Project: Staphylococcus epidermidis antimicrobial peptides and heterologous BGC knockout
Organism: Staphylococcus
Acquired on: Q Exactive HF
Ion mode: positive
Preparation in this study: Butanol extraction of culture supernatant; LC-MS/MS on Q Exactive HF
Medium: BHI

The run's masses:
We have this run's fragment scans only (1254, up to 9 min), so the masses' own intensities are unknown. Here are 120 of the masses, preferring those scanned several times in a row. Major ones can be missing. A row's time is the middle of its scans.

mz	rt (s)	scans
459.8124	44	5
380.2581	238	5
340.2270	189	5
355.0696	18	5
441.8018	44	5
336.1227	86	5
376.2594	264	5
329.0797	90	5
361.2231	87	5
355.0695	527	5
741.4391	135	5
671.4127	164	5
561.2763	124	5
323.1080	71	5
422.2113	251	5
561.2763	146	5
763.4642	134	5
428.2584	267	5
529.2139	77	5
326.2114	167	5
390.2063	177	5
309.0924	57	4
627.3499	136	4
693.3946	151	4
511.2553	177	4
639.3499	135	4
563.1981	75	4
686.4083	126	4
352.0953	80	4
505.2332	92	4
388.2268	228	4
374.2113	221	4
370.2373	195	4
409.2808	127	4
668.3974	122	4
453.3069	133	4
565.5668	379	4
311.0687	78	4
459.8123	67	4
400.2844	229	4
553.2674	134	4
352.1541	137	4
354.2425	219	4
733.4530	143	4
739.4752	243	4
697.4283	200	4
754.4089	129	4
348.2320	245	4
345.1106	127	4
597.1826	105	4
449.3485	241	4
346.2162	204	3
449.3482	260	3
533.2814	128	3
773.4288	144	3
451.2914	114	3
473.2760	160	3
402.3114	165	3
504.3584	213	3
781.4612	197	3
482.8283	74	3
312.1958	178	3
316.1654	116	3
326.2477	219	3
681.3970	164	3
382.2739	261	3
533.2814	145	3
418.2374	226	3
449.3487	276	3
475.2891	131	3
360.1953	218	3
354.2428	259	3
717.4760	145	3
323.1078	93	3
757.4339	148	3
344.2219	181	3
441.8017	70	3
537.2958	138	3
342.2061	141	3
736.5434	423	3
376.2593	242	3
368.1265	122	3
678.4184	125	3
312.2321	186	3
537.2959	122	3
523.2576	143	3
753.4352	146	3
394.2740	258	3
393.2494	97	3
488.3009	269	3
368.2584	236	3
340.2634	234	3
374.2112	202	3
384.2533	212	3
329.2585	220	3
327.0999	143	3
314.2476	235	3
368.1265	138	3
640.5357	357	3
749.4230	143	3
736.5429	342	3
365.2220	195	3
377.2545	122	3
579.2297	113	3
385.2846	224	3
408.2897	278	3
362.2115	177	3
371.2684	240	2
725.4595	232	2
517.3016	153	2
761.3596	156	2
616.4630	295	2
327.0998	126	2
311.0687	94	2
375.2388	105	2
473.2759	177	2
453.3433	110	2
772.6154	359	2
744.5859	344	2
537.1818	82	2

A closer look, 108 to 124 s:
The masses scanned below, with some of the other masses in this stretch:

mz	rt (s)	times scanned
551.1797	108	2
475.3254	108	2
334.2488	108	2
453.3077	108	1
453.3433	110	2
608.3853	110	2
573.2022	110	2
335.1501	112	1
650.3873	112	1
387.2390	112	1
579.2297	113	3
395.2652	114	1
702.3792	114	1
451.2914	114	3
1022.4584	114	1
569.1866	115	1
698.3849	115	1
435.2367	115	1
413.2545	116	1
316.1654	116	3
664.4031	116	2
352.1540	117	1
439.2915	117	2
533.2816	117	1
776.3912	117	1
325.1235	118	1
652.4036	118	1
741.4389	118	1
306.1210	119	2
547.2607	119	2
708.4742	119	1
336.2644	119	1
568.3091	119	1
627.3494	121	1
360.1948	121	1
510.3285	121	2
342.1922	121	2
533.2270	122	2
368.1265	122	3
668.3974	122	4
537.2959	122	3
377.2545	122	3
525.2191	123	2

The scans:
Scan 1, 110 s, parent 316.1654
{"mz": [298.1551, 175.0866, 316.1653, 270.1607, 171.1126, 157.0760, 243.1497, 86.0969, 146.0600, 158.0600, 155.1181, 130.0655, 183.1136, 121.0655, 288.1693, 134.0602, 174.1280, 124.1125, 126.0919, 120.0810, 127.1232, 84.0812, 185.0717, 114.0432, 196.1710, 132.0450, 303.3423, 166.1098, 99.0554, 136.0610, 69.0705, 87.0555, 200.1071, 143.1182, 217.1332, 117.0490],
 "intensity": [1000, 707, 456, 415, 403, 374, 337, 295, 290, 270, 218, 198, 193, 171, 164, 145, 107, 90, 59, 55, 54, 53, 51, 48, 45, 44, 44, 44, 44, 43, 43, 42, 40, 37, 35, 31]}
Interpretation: C17H21N3O3, [M+H]+, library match (level 2). SMILES CC(C)CC1NC(=O)C2CC3(O)c4ccccc4NC3N2C1=O No standard was run, so an isomer is possible. (Indoles and derivatives)

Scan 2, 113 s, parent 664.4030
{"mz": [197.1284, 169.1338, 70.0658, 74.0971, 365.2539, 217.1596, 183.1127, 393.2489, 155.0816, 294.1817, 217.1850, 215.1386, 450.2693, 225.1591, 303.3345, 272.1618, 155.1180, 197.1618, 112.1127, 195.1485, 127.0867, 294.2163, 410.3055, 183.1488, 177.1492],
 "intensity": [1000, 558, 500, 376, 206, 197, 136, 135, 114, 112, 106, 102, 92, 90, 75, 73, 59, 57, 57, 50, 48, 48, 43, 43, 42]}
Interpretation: Low-mass fragments fit 169.1338 C9H17N2O+, 155.1180 C8H15N2O+, 155.0816 C7H11N2O2+, 74.0971 C4H12N+, 70.0658 C4H8N+. Commonly read as 70.0658 (proline immonium), though other structures fit.

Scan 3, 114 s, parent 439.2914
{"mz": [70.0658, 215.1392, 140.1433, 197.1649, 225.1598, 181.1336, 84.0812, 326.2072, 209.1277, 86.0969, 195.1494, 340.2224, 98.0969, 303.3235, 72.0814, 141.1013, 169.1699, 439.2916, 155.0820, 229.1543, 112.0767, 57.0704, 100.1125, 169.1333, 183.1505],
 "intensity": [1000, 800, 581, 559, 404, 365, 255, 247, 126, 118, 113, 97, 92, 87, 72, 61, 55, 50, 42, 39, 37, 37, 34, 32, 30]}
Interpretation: Ion C22H39N4O5+, likely [M+H]+ of C22H38N4O5; structure open. (p = 0.94) Likely class: Carboxylic acids and derivatives.

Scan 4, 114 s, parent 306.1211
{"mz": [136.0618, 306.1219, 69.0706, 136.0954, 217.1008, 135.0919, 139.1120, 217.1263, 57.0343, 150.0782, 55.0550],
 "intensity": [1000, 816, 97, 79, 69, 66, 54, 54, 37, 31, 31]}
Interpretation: Low-mass fragments fit 139.1120 C9H15O+, 136.0618 C5H6N5+, 135.0919 C8H11N2+. Commonly read as 136.0618 (protonated adenine), though other structures fit.

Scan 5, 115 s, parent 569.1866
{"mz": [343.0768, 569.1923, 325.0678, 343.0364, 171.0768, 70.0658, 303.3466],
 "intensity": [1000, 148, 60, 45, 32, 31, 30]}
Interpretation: Unknown.

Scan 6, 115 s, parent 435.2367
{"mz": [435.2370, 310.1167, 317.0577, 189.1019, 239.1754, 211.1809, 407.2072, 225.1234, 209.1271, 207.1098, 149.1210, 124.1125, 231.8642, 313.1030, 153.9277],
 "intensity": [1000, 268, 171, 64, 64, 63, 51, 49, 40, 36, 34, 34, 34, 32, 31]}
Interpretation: Mass differences fit C2H4 to 407.2072. Low-mass fragments fit 124.1125 C8H14N+.

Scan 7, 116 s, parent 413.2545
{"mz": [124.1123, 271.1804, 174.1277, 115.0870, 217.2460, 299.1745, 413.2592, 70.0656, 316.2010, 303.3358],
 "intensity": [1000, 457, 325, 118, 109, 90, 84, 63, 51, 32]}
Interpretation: Ion formula probably C23H33N4O3+. Another ion of the same compound would help confirm this. (p = 0.60)

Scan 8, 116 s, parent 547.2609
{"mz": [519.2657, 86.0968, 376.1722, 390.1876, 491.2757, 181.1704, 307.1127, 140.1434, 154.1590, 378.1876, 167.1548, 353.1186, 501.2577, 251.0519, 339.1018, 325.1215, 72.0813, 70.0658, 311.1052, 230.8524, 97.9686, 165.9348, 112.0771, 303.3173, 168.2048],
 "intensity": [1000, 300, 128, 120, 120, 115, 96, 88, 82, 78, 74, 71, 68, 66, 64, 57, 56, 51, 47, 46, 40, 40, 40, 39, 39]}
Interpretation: Low-mass fragments fit 167.1548 C10H19N2+, 154.1590 C10H20N+, 140.1434 C9H18N+, 86.0968 C5H12N+, 72.0813 C4H10N+. Commonly read as 86.0968 (leucine or isoleucine immonium), though other structures fit.

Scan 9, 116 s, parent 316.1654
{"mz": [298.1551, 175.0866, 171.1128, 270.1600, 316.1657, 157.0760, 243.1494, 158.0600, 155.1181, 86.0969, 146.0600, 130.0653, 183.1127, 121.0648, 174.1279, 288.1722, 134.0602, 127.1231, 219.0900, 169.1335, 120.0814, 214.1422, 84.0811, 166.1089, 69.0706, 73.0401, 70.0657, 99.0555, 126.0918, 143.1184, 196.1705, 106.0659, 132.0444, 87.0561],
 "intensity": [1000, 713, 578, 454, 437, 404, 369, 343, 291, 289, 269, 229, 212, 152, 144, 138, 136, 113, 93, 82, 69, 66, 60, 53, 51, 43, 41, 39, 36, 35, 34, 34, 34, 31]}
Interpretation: [M+H]+ of C17H21N3O3; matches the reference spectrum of O=C1C(CC(C)C)NC(=O)C2CC3(O)c4ccccc4NC3N12. Isomers are not excluded. (Organoheterocyclic compounds / Indoles and derivatives)

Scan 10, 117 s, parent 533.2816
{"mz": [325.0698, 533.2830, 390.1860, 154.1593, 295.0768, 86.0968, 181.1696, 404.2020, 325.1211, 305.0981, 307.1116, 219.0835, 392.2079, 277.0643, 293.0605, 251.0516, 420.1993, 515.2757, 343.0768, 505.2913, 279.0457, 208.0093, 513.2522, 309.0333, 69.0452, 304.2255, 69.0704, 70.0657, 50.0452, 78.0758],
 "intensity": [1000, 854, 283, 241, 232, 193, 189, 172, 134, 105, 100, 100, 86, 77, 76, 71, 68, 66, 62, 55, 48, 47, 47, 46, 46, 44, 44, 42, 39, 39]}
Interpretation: Low-mass fragments fit 154.1593 C10H20N+, 86.0968 C5H12N+. Commonly read as 86.0968 (leucine or isoleucine immonium), though other structures fit.

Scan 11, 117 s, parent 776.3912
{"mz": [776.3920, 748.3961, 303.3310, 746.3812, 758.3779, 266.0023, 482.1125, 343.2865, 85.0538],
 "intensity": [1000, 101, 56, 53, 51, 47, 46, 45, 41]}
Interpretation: Ion formula probably C33H55N9NaO11+. Another ion of the same compound would help confirm this.

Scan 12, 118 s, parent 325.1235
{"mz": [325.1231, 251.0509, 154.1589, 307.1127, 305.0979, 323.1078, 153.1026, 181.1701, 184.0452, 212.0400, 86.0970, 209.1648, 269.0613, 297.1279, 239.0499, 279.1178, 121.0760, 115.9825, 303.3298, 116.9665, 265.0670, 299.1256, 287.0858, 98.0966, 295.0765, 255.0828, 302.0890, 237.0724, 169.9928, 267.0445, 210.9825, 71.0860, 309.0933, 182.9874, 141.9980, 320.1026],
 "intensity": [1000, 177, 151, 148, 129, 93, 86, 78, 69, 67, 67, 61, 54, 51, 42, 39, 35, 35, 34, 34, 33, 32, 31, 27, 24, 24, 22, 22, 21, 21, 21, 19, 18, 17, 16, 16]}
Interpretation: Mass differences fit H2O to 307.1127, CH2O2 to 279.1178, C4H8 to 269.0613. Low-mass fragments fit 153.1026 C8H13N2O+, 121.0760 C7H9N2+, 98.0966 C6H12N+, 86.0970 C5H12N+, 71.0860 C5H11+. Commonly read as 86.0970 (leucine or isoleucine immonium), though other structures fit.

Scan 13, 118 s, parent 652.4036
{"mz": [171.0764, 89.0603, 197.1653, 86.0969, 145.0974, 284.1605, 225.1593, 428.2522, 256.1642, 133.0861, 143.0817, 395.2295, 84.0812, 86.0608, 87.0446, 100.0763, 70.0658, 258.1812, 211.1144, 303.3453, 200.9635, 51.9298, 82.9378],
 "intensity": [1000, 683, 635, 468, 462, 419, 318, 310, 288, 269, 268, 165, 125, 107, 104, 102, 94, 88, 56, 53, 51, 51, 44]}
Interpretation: Low-mass fragments fit 171.0764 C7H11N2O3+, 145.0974 C6H13N2O2+, 133.0861 C6H13O3+, 89.0603 C4H9O2+, 86.0969 C5H12N+. Commonly read as 133.0861 (polyethylene glycol unit), 89.0603 (polyethylene glycol unit), 86.0969 (leucine or isoleucine immonium), though other structures fit.

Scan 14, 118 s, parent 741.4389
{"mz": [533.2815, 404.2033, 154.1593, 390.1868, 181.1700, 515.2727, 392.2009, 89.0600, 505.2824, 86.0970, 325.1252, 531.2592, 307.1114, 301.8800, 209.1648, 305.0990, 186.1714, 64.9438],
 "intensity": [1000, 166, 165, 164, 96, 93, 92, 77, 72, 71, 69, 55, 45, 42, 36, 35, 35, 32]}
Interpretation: Low-mass fragments fit 154.1593 C10H20N+, 89.0600 C4H9O2+, 86.0970 C5H12N+.

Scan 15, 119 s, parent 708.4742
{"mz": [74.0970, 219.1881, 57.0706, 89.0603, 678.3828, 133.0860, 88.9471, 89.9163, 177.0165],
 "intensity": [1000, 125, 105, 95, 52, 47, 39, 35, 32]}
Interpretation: Low-mass fragments fit 89.0603 C4H9O2+, 74.0970 C4H12N+.

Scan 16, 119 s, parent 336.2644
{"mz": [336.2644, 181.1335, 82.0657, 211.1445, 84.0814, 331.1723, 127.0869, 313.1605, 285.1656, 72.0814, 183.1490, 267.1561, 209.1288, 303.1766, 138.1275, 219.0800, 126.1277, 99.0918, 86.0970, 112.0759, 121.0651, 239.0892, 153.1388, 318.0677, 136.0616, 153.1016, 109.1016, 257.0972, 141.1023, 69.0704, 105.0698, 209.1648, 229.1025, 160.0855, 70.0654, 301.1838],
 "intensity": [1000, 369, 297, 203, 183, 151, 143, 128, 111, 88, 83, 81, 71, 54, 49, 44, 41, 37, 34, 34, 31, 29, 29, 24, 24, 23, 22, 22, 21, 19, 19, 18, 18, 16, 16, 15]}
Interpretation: Formula candidates: C19H34N3O2+, score 0.51. Low-mass fragments fit 127.0869 C6H11N2O+, 126.1277 C8H16N+, 84.0814 C5H10N+, 82.0657 C5H8N+, 72.0814 C4H10N+. Commonly read as 84.0814 (lysine or pipecolate immonium), though other structures fit.

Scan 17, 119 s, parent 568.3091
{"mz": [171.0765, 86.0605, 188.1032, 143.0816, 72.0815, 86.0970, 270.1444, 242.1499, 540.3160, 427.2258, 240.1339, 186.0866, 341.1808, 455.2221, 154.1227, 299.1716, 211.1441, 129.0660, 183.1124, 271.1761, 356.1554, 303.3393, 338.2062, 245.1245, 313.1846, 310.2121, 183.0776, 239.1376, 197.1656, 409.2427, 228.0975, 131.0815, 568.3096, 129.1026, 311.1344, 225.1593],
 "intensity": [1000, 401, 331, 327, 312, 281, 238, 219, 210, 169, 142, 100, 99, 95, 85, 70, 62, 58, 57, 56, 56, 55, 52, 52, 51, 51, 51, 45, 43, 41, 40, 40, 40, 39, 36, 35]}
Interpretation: Mass differences fit CO to 540.3160. Low-mass fragments fit 171.0765 C7H11N2O3+, 143.0816 C6H11N2O2+, 86.0970 C5H12N+, 86.0605 C4H8NO+, 72.0815 C4H10N+. Commonly read as 86.0970 (leucine or isoleucine immonium), though other structures fit.

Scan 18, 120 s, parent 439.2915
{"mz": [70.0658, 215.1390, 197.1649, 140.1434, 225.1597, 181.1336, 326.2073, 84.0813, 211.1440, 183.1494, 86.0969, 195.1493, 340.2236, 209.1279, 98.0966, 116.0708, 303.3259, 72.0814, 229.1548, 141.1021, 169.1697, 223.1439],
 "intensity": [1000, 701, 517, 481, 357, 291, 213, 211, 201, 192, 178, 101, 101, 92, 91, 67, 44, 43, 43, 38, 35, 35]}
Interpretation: Ion C22H39N4O5+, likely [M+H]+ of C22H38N4O5; structure open. (p = 0.94) Likely class: Carboxylic acids and derivatives.

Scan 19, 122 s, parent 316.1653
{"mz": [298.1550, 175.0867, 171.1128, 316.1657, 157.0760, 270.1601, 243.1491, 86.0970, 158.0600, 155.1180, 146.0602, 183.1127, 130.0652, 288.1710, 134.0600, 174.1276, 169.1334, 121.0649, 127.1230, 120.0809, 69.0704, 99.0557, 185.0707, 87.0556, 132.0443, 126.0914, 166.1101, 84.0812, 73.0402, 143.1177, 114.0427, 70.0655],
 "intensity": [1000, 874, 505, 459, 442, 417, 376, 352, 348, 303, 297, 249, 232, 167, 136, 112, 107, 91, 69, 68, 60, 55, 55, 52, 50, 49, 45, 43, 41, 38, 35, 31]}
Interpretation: [M+H]+ of C17H21N3O3; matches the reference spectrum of c1cccc2c1C1(O)CC3C(=O)NC(CC(C)C)C(=O)N3C1N2. No standard was run, so an isomer is possible. (Indoles and derivatives)

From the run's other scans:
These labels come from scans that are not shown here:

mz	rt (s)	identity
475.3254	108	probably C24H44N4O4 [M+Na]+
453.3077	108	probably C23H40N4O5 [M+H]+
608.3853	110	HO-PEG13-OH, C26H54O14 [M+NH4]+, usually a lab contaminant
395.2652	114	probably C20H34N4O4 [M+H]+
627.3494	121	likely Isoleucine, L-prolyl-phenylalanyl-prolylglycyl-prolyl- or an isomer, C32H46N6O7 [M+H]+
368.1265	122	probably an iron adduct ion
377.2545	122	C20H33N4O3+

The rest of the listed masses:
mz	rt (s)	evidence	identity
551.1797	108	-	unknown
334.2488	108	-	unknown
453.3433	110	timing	probably [M+H]+ of the molecule that gives 475.3254 (C24H44N4O4)
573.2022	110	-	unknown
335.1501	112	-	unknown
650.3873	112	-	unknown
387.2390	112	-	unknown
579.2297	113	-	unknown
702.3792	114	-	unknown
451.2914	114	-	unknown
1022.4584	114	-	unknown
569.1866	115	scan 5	unknown
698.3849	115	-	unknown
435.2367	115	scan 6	unknown
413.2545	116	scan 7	tentatively C23H33N4O3+
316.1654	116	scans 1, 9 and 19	putatively CC(C)CC1NC(=O)C2CC3(O)c4ccccc4NC3N2C1=O or an isomer, C17H21N3O3 [M+H]+
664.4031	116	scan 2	unknown
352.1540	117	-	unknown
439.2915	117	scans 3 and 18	probably C22H38N4O5 [M+H]+
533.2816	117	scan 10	unknown
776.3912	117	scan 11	tentatively C33H55N9NaO11+
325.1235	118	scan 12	unknown
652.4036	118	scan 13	unknown
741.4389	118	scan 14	unknown
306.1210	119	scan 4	unknown
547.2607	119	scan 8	unknown
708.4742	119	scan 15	unknown
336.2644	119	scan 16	unknown
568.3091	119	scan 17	unknown
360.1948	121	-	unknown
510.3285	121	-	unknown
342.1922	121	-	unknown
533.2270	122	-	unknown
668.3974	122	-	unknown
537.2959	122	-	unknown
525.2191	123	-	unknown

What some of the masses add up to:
- At 108 s, 2 masses probably come from one molecule, C24H44N4O4: 475.3254 [M+Na]+ and 453.3433 [M+H]+.